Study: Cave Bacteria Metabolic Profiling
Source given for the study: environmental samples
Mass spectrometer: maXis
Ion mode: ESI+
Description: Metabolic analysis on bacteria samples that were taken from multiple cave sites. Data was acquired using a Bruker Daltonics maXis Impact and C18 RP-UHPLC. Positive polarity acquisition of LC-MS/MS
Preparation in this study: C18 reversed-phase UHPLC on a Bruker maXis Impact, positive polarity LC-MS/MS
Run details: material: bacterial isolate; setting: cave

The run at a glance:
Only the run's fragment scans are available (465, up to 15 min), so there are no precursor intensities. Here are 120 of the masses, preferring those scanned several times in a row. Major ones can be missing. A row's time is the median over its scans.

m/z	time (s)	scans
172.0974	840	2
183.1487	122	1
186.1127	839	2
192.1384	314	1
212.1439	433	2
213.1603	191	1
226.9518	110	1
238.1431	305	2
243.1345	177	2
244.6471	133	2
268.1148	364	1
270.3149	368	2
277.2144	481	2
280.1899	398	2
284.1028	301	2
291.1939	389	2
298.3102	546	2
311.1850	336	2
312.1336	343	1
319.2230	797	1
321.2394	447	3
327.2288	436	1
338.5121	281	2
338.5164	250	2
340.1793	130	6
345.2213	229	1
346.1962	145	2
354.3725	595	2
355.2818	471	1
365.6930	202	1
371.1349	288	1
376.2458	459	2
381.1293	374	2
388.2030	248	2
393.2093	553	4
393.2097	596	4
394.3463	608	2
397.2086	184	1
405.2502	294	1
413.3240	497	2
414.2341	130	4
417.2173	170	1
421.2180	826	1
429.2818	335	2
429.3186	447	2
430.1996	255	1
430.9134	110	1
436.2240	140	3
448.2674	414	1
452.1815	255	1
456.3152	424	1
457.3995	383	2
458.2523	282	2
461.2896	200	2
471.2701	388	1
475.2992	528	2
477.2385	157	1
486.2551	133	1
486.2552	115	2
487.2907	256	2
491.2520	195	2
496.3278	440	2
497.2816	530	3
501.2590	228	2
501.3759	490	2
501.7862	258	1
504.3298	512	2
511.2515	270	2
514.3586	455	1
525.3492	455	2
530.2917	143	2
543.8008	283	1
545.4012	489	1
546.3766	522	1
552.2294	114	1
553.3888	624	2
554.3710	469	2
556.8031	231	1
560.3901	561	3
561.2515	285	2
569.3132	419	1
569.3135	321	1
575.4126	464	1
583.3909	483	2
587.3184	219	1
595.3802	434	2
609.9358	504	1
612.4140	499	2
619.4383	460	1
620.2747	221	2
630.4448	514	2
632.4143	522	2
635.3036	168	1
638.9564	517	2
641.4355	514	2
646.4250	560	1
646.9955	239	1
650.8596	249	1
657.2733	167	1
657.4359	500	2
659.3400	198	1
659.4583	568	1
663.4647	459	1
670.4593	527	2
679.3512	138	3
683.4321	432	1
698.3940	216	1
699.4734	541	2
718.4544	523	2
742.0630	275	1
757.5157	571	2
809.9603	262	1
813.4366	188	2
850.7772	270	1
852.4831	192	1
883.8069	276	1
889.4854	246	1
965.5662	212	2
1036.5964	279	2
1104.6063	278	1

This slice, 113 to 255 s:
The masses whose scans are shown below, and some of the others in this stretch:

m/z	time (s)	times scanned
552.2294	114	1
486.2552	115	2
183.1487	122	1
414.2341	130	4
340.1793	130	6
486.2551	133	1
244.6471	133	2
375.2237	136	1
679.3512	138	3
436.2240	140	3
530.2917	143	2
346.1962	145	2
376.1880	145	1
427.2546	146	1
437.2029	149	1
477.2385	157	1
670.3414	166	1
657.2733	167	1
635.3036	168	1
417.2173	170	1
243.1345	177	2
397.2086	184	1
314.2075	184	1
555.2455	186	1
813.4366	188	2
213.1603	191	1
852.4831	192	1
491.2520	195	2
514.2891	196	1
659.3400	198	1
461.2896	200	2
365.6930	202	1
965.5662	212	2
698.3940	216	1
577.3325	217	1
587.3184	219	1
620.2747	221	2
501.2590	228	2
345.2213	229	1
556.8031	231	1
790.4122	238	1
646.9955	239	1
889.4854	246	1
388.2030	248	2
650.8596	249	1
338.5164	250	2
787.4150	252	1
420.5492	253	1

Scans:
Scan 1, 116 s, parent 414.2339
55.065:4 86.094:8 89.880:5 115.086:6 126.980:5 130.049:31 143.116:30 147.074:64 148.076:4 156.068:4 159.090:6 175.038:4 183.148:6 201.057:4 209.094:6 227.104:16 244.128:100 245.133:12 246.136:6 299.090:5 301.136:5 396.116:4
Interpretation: Ion C18H32N5O6+, likely [M+H]+ of C18H31N5O6; structure open. Likely class: Polypeptides.
Possible structures for C18H31N5O6 [M+H]+ (probability):
  CCC(C)C(NC(=O)CN)C(=O)N1CCCC1C(=O)NC(CCC(N)=O)C(=O)O (in silico), p=11%
  CC(C)CC(NC(=O)CN)C(=O)N1CCCC1C(=O)NC(CCC(N)=O)C(=O)O (in silico), p=5%
  none of these, p=84%
Peak formulas, by exact mass:
  227.104 C10H15N2O4+
  209.094 C10H13N2O3+
  183.148 C10H19N2O+
  130.049 C5H8NO3+
  115.086 C5H11N2O+

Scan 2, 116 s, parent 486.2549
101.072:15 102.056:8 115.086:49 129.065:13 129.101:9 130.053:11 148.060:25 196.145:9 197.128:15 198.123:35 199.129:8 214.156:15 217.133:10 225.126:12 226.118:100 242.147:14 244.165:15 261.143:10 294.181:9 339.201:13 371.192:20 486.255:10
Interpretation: Ion C21H36N5O8+, likely [M+H]+ of C21H35N5O8; structure open. Likely class: Polypeptides.
Peak formulas, by exact mass:
  486.255 precursor
  371.192 C16H27N4O6+
  294.181 C15H24N3O3+
  261.143 C11H21N2O5+
  244.165 C11H22N3O3+
  242.147 C6H20N5O5+
  226.118 C10H16N3O3+
  225.126 C16H17O+
  217.133 C13H17N2O+
  214.156 C10H20N3O2+
  198.123 C9H16N3O2+
  197.128 C10H17N2O2+
  196.145 C10H18N3O+
  148.060 C5H10NO4+
  129.101 C6H13N2O+
  129.065 C5H9N2O2+
  115.086 C5H11N2O+
  102.056 C4H8NO2+
  101.072 C4H9N2O+

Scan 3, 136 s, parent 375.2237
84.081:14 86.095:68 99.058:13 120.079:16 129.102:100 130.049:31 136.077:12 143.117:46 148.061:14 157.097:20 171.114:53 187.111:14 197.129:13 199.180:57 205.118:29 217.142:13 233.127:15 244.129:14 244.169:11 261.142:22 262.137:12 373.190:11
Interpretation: Ion C16H31N4O6+, likely [M+H]+ of C16H30N4O6; structure open. A better scan would help confirm this.
Peak formulas, by exact mass:
  261.142 C11H21N2O5+
  244.129 C10H18N3O4+
  205.118 C8H17N2O4+
  199.180 C11H23N2O+
  197.129 C10H17N2O2+
  187.111 C13H15O+
  171.114 C8H15N2O2+
  157.097 C7H13N2O2+
  148.061 C5H10NO4+
  143.117 C7H15N2O+
  136.077 C8H10NO+
  130.049 C5H8NO3+
  129.102 C6H13N2O+
  86.095 C5H12N+
  84.081 C5H10N+

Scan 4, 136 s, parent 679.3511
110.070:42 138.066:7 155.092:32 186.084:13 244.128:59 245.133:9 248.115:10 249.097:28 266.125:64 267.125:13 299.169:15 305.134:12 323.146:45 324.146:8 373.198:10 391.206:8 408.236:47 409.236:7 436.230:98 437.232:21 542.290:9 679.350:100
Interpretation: Ion C29H47N10O9+, likely [M+H]+ of C29H46N10O9; structure open.
Possible structures for C29H46N10O9 [M+H]+ (probability):
  CC(C)CC(NC(=O)CNC(=O)C(CCC(N)=O)NC(=O)C(N)Cc1cnc[nH]1)C(=O)N1CCCC1C(=O)NC(CCC(N)=O)C(=O)O, p=46%
  CCC(C)C(NC(=O)CNC(=O)C(CCC(N)=O)NC(=O)C(N)Cc1cnc[nH]1)C(=O)N1CCCC1C(=O)NC(CCC(N)=O)C(=O)O (in silico), p=5%
  none of these, p=49%
Peak formulas, by exact mass:
  679.350 precursor
  542.290 C23H40N7O8+
  155.092 C6H11N4O+
  138.066 C6H8N3O+
  110.070 C5H8N3+

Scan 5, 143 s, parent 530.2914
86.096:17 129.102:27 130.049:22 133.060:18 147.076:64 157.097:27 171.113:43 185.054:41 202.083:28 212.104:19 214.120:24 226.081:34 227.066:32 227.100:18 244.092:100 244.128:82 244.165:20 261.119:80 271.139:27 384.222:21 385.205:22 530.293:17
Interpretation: Ion C22H40N7O8+, likely [M+H]+ of C22H39N7O8; structure open. Likely class: Polypeptides.
Possible structures for C22H39N7O8 [M+H]+ (probability):
  CCC(C)C(N)C(=O)NCC(=O)NC(C(=O)NC(CC(N)=O)C(=O)NC(CCC(N)=O)C(=O)O)C(C)C, p=13%
  CC(C)CC(N)C(=O)NCC(=O)NC(C(=O)NC(CC(N)=O)C(=O)NC(CCC(N)=O)C(=O)O)C(C)C (in silico), p=3%
  none of these, p=84%
Peak formulas, by exact mass:
  530.293 precursor
  261.119 C9H17N4O5+
  244.165 C11H22N3O3+
  227.100 C5H15N4O6+
  214.120 C9H16N3O3+
  212.104 C9H14N3O3+
  171.113 C8H15N2O2+
  157.097 C7H13N2O2+
  147.076 C5H11N2O3+
  133.060 C4H9N2O3+
  129.102 C6H13N2O+
  86.096 C5H12N+

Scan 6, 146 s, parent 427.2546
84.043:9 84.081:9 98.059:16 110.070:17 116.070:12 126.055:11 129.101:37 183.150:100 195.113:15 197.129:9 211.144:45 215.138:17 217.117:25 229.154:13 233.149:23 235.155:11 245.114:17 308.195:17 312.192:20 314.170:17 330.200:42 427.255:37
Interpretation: Ion C20H35N4O6+, likely [M+H]+ of C20H34N4O6; structure open.
Peak formulas, by exact mass:
  427.255 precursor
  330.200 C15H28N3O5+ (C5H7NO lost)
  314.170 C14H24N3O5+
  312.192 C15H26N3O4+
  308.195 C16H26N3O3+
  245.114 C10H17N2O5+
  233.149 C10H21N2O4+
  229.154 C11H21N2O3+
  217.117 C9H17N2O4+
  215.138 C10H19N2O3+
  211.144 C11H19N2O2+
  197.129 C10H17N2O2+
  195.113 C10H15N2O2+
  183.150 C10H19N2O+
  129.101 C6H13N2O+
  126.055 C6H8NO2+
  116.070 C5H10NO2+
  110.070 C5H8N3+
  98.059 C5H8NO+
  84.081 C5H10N+

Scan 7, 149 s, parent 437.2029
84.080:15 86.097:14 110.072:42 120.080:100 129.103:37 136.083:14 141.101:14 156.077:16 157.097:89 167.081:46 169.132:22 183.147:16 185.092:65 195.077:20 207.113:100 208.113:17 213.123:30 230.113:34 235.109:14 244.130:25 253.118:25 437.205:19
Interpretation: Fragments with one fitting formula: 86.097 C5H12N+, 84.080 C5H10N+.

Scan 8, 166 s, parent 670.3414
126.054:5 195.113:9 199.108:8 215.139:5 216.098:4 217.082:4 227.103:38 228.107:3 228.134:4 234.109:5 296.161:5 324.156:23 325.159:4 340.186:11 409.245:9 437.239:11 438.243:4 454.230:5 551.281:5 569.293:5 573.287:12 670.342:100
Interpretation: Ion C29H48N7O11+, likely [M+H]+ of C29H47N7O11; structure open. Likely class: Polypeptides.
Peak formulas, by exact mass:
  670.342 precursor
  573.287 C24H41N6O10+ (C5H7NO lost)
  569.293 C25H41N6O9+
  551.281 C25H39N6O8+
  228.134 C10H18N3O3+
  215.139 C10H19N2O3+
  199.108 C9H15N2O3+
  195.113 C10H15N2O2+

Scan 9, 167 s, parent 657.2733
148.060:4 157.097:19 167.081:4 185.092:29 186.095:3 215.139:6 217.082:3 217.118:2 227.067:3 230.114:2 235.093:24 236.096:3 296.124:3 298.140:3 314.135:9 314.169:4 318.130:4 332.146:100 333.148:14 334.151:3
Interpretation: The ion is C27H41N6O13+.
Peak formulas, by exact mass:
  215.139 C10H19N2O3+
  185.092 C8H13N2O3+
  167.081 C8H11N2O2+
  157.097 C7H13N2O2+

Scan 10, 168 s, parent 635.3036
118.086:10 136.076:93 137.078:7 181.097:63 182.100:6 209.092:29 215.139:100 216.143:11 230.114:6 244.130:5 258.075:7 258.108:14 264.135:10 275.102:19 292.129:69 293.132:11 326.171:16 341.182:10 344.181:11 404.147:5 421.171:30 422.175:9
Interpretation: Ion C29H43N6O10+, likely [M+H]+ of C29H42N6O10; structure open. Likely class: Carboxylic acids and derivatives.
Possible structures for C29H42N6O10 [M+H]+ (probability):
  CC(C)C(NC(=O)C1CCCN1C(=O)C(CCC(=O)O)NC(=O)C(CCC(N)=O)NC(=O)C(N)Cc1ccc(O)cc1)C(=O)O (in silico), p=23%
  none of these, p=77%
Peak formulas, by exact mass:
  404.147 C19H22N3O7+
  292.129 C14H18N3O4+
  264.135 C13H18N3O3+
  258.108 C10H16N3O5+
  244.130 C10H18N3O4+
  230.114 C9H16N3O4+
  215.139 C10H19N2O3+
  209.092 C10H13N2O3+
  181.097 C9H13N2O2+
  136.076 C8H10NO+
  118.086 C5H12NO2+

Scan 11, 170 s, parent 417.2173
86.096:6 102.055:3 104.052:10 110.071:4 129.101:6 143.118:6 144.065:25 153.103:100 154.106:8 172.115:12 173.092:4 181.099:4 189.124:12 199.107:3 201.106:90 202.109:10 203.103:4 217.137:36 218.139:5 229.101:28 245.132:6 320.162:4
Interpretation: Ion C18H33N4O5S+, likely [M+H]+ of C18H32N4O5S; structure open. Likely class: Polypeptides.
Possible structures for C18H32N4O5S [M+H]+ (probability):
  CSCCC(NC(=O)C1CCCN1)C(=O)NC(CC(C)C)C(=O)NCC(=O)O (in silico), p=12%
  none of these, p=88%
Peak formulas, by exact mass:
  245.132 C11H21N2O2S+
  217.137 C10H21N2OS+
  203.103 C8H15N2O4+
  201.106 C9H17N2OS+
  189.124 C8H17N2O3+
  173.092 C7H13N2O3+
  172.115 C9H18NS+
  153.103 C8H13N2O+
  144.065 C6H10NO3+
  143.118 C7H15N2O+
  129.101 C6H13N2O+
  110.071 C5H8N3+
  104.052 C4H10NS+
  86.096 C5H12N+

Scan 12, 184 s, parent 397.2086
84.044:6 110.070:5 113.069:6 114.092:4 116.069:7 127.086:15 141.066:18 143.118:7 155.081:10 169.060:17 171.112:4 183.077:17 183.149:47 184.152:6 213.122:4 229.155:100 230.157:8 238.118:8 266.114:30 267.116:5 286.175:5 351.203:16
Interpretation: Ion C18H29N4O6+, likely [M+H]+ of C18H28N4O6; structure open. Likely class: Polypeptides.
Possible structures for C18H28N4O6 [M+H]+ (probability):
  CCC(C)C(NC(=O)C1CCCN1C(=O)CNC(=O)C1CCC(=O)N1)C(=O)O (in silico), p=12%
  CC(C)CC(NC(=O)C1CCCN1C(=O)CNC(=O)C1CCC(=O)N1)C(=O)O (in silico), p=6%
  none of these, p=82%
Peak formulas, by exact mass:
  351.203 C17H27N4O4+ (CH2O2 lost)
  286.175 C13H24N3O4+
  266.114 C12H16N3O4+
  238.118 C11H16N3O3+
  229.155 C11H21N2O3+
  183.149 C10H19N2O+
  183.077 C8H11N2O3+
  169.060 C7H9N2O3+
  155.081 C7H11N2O2+
  143.118 C7H15N2O+
  141.066 C6H9N2O2+
  127.086 C6H11N2O+
  113.069 C5H9N2O+
  110.070 C5H8N3+
  84.044 C4H6NO+

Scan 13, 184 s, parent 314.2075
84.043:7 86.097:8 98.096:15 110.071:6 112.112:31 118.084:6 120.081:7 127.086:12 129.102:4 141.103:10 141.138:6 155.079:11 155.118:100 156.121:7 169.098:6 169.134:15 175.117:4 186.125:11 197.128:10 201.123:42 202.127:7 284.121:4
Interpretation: The ion is C15H28N3O4+. Likely class: Carboxylic acids and derivatives.
Peak formulas, by exact mass:
  201.123 C9H17N2O3+
  197.128 C10H17N2O2+
  169.134 C9H17N2O+
  169.098 C8H13N2O2+
  155.118 C8H15N2O+
  141.138 C8H17N2+
  141.103 C7H13N2O+
  129.102 C6H13N2O+
  127.086 C6H11N2O+
  120.081 C8H10N+
  112.112 C7H14N+
  110.071 C5H8N3+
  98.096 C6H12N+
  86.097 C5H12N+
  84.043 C4H6NO+

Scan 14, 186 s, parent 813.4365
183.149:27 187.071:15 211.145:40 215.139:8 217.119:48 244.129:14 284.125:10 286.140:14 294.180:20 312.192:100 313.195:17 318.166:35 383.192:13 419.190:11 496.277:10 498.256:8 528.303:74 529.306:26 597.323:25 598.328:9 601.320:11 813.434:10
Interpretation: Ion C36H61N8O13+, likely [M+H]+ of C36H60N8O13; structure open.
Peak formulas, by exact mass:
  813.434 precursor
  211.145 C11H19N2O2+
  183.149 C10H19N2O+

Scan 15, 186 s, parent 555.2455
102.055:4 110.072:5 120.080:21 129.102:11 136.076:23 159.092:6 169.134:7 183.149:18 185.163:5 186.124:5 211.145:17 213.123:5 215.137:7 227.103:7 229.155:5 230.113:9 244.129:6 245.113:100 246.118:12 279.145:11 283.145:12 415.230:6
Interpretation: Tentative composition C28H35N4O8+.
Possible structures for C28H34N4O8 [M+H]+ (probability):
  NC(Cc1ccccc1)C(=O)NC(Cc1ccc(O)cc1)C(=O)N1CCCC1C(=O)NC(CCC(=O)O)C(=O)O (in silico), p=8%
  NC(Cc1ccc(O)cc1)C(=O)NC(Cc1ccccc1)C(=O)N1CCCC1C(=O)NC(CCC(=O)O)C(=O)O (in silico), p=4%
  none of these, p=88%
Peak formulas, by exact mass:
  283.145 C17H19N2O2+
  245.113 C10H17N2O5+
  244.129 C10H18N3O4+
  230.113 C9H16N3O4+
  229.155 C11H21N2O3+
  227.103 C10H15N2O4+
  215.137 C10H19N2O3+
  213.123 C10H17N2O3+
  211.145 C11H19N2O2+
  186.124 C8H16N3O2+
  185.163 C10H21N2O+
  183.149 C10H19N2O+
  169.134 C9H17N2O+
  159.092 C10H11N2+
  136.076 C8H10NO+
  129.102 C6H13N2O+
  120.080 C8H10N+
  110.072 C5H8N3+
  102.055 C4H8NO2+

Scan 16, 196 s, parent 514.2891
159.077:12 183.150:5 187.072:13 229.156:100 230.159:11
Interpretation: The ion is C23H40N5O8+.
Peak formulas, by exact mass:
  229.156 C11H21N2O3+
  187.072 C7H11N2O4+
  183.150 C10H19N2O+
  159.077 C6H11N2O3+

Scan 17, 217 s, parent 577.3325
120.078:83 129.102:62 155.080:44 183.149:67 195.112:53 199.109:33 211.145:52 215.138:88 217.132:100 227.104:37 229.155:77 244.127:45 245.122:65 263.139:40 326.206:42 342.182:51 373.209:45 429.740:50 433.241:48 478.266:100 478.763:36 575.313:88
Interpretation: Unknown.

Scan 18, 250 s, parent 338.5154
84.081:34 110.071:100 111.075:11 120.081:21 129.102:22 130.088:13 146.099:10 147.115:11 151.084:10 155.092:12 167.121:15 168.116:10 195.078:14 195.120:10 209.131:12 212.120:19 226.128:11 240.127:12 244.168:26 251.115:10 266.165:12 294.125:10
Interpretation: Fragments with one fitting formula: 84.081 C5H10N+. Possible markers: 84.081 (lysine or pipecolate immonium).

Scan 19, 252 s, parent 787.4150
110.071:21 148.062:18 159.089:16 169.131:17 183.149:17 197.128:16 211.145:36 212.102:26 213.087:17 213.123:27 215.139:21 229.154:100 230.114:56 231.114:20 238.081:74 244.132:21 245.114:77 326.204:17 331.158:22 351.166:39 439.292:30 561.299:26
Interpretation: Unassigned.

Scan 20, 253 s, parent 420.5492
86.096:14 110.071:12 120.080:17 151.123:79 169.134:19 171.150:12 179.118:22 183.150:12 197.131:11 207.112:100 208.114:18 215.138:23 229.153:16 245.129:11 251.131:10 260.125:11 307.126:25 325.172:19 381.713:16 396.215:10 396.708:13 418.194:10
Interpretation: Fragments with one fitting formula: 86.096 C5H12N+.

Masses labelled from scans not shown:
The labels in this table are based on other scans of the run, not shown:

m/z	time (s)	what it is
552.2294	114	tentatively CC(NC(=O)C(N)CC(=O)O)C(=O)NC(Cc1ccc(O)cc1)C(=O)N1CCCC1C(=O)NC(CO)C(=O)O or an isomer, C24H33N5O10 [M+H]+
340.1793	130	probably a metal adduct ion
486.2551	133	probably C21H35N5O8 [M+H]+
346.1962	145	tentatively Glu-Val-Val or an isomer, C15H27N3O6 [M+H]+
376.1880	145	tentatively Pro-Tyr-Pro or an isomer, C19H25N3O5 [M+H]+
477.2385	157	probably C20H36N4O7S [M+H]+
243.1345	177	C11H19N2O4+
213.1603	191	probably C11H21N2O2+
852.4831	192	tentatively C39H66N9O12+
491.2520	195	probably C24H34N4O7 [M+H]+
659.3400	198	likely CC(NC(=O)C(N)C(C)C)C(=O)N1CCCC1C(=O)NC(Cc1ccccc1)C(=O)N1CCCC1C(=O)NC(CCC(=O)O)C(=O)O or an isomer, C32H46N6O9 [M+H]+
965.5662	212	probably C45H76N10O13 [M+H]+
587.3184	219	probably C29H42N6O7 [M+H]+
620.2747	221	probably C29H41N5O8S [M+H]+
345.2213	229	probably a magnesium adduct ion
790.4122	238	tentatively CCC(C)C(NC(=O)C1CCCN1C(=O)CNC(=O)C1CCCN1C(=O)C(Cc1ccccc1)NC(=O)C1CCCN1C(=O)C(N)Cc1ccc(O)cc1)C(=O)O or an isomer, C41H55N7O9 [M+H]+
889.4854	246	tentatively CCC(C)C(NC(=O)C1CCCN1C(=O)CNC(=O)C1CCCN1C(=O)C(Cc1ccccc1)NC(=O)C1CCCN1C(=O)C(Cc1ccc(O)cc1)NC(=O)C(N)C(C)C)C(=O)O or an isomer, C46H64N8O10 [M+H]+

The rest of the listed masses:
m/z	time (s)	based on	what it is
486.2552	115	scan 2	probably C21H35N5O8 [M+H]+
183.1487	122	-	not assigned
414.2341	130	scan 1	probably C18H31N5O6 [M+H]+
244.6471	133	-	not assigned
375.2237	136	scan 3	probably C16H30N4O6 [M+H]+
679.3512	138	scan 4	probably C29H46N10O9 [M+H]+
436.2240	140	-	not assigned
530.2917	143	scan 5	probably C22H39N7O8 [M+H]+
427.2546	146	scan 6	probably C20H34N4O6 [M+H]+
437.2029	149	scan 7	not assigned
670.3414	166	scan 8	probably C29H47N7O11 [M+H]+
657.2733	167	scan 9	C27H41N6O13+
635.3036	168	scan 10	probably C29H42N6O10 [M+H]+
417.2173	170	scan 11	probably C18H32N4O5S [M+H]+
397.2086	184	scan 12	probably C18H28N4O6 [M+H]+
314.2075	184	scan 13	C15H28N3O4+
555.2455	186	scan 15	tentatively C28H35N4O8+
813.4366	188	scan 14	probably C36H60N8O13 [M+H]+
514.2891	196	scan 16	C23H40N5O8+
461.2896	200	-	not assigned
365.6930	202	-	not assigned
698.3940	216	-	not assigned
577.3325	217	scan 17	not assigned
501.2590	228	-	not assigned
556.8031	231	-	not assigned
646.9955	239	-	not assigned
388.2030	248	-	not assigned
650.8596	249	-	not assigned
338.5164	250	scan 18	not assigned
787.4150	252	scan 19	not assigned
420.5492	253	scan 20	not assigned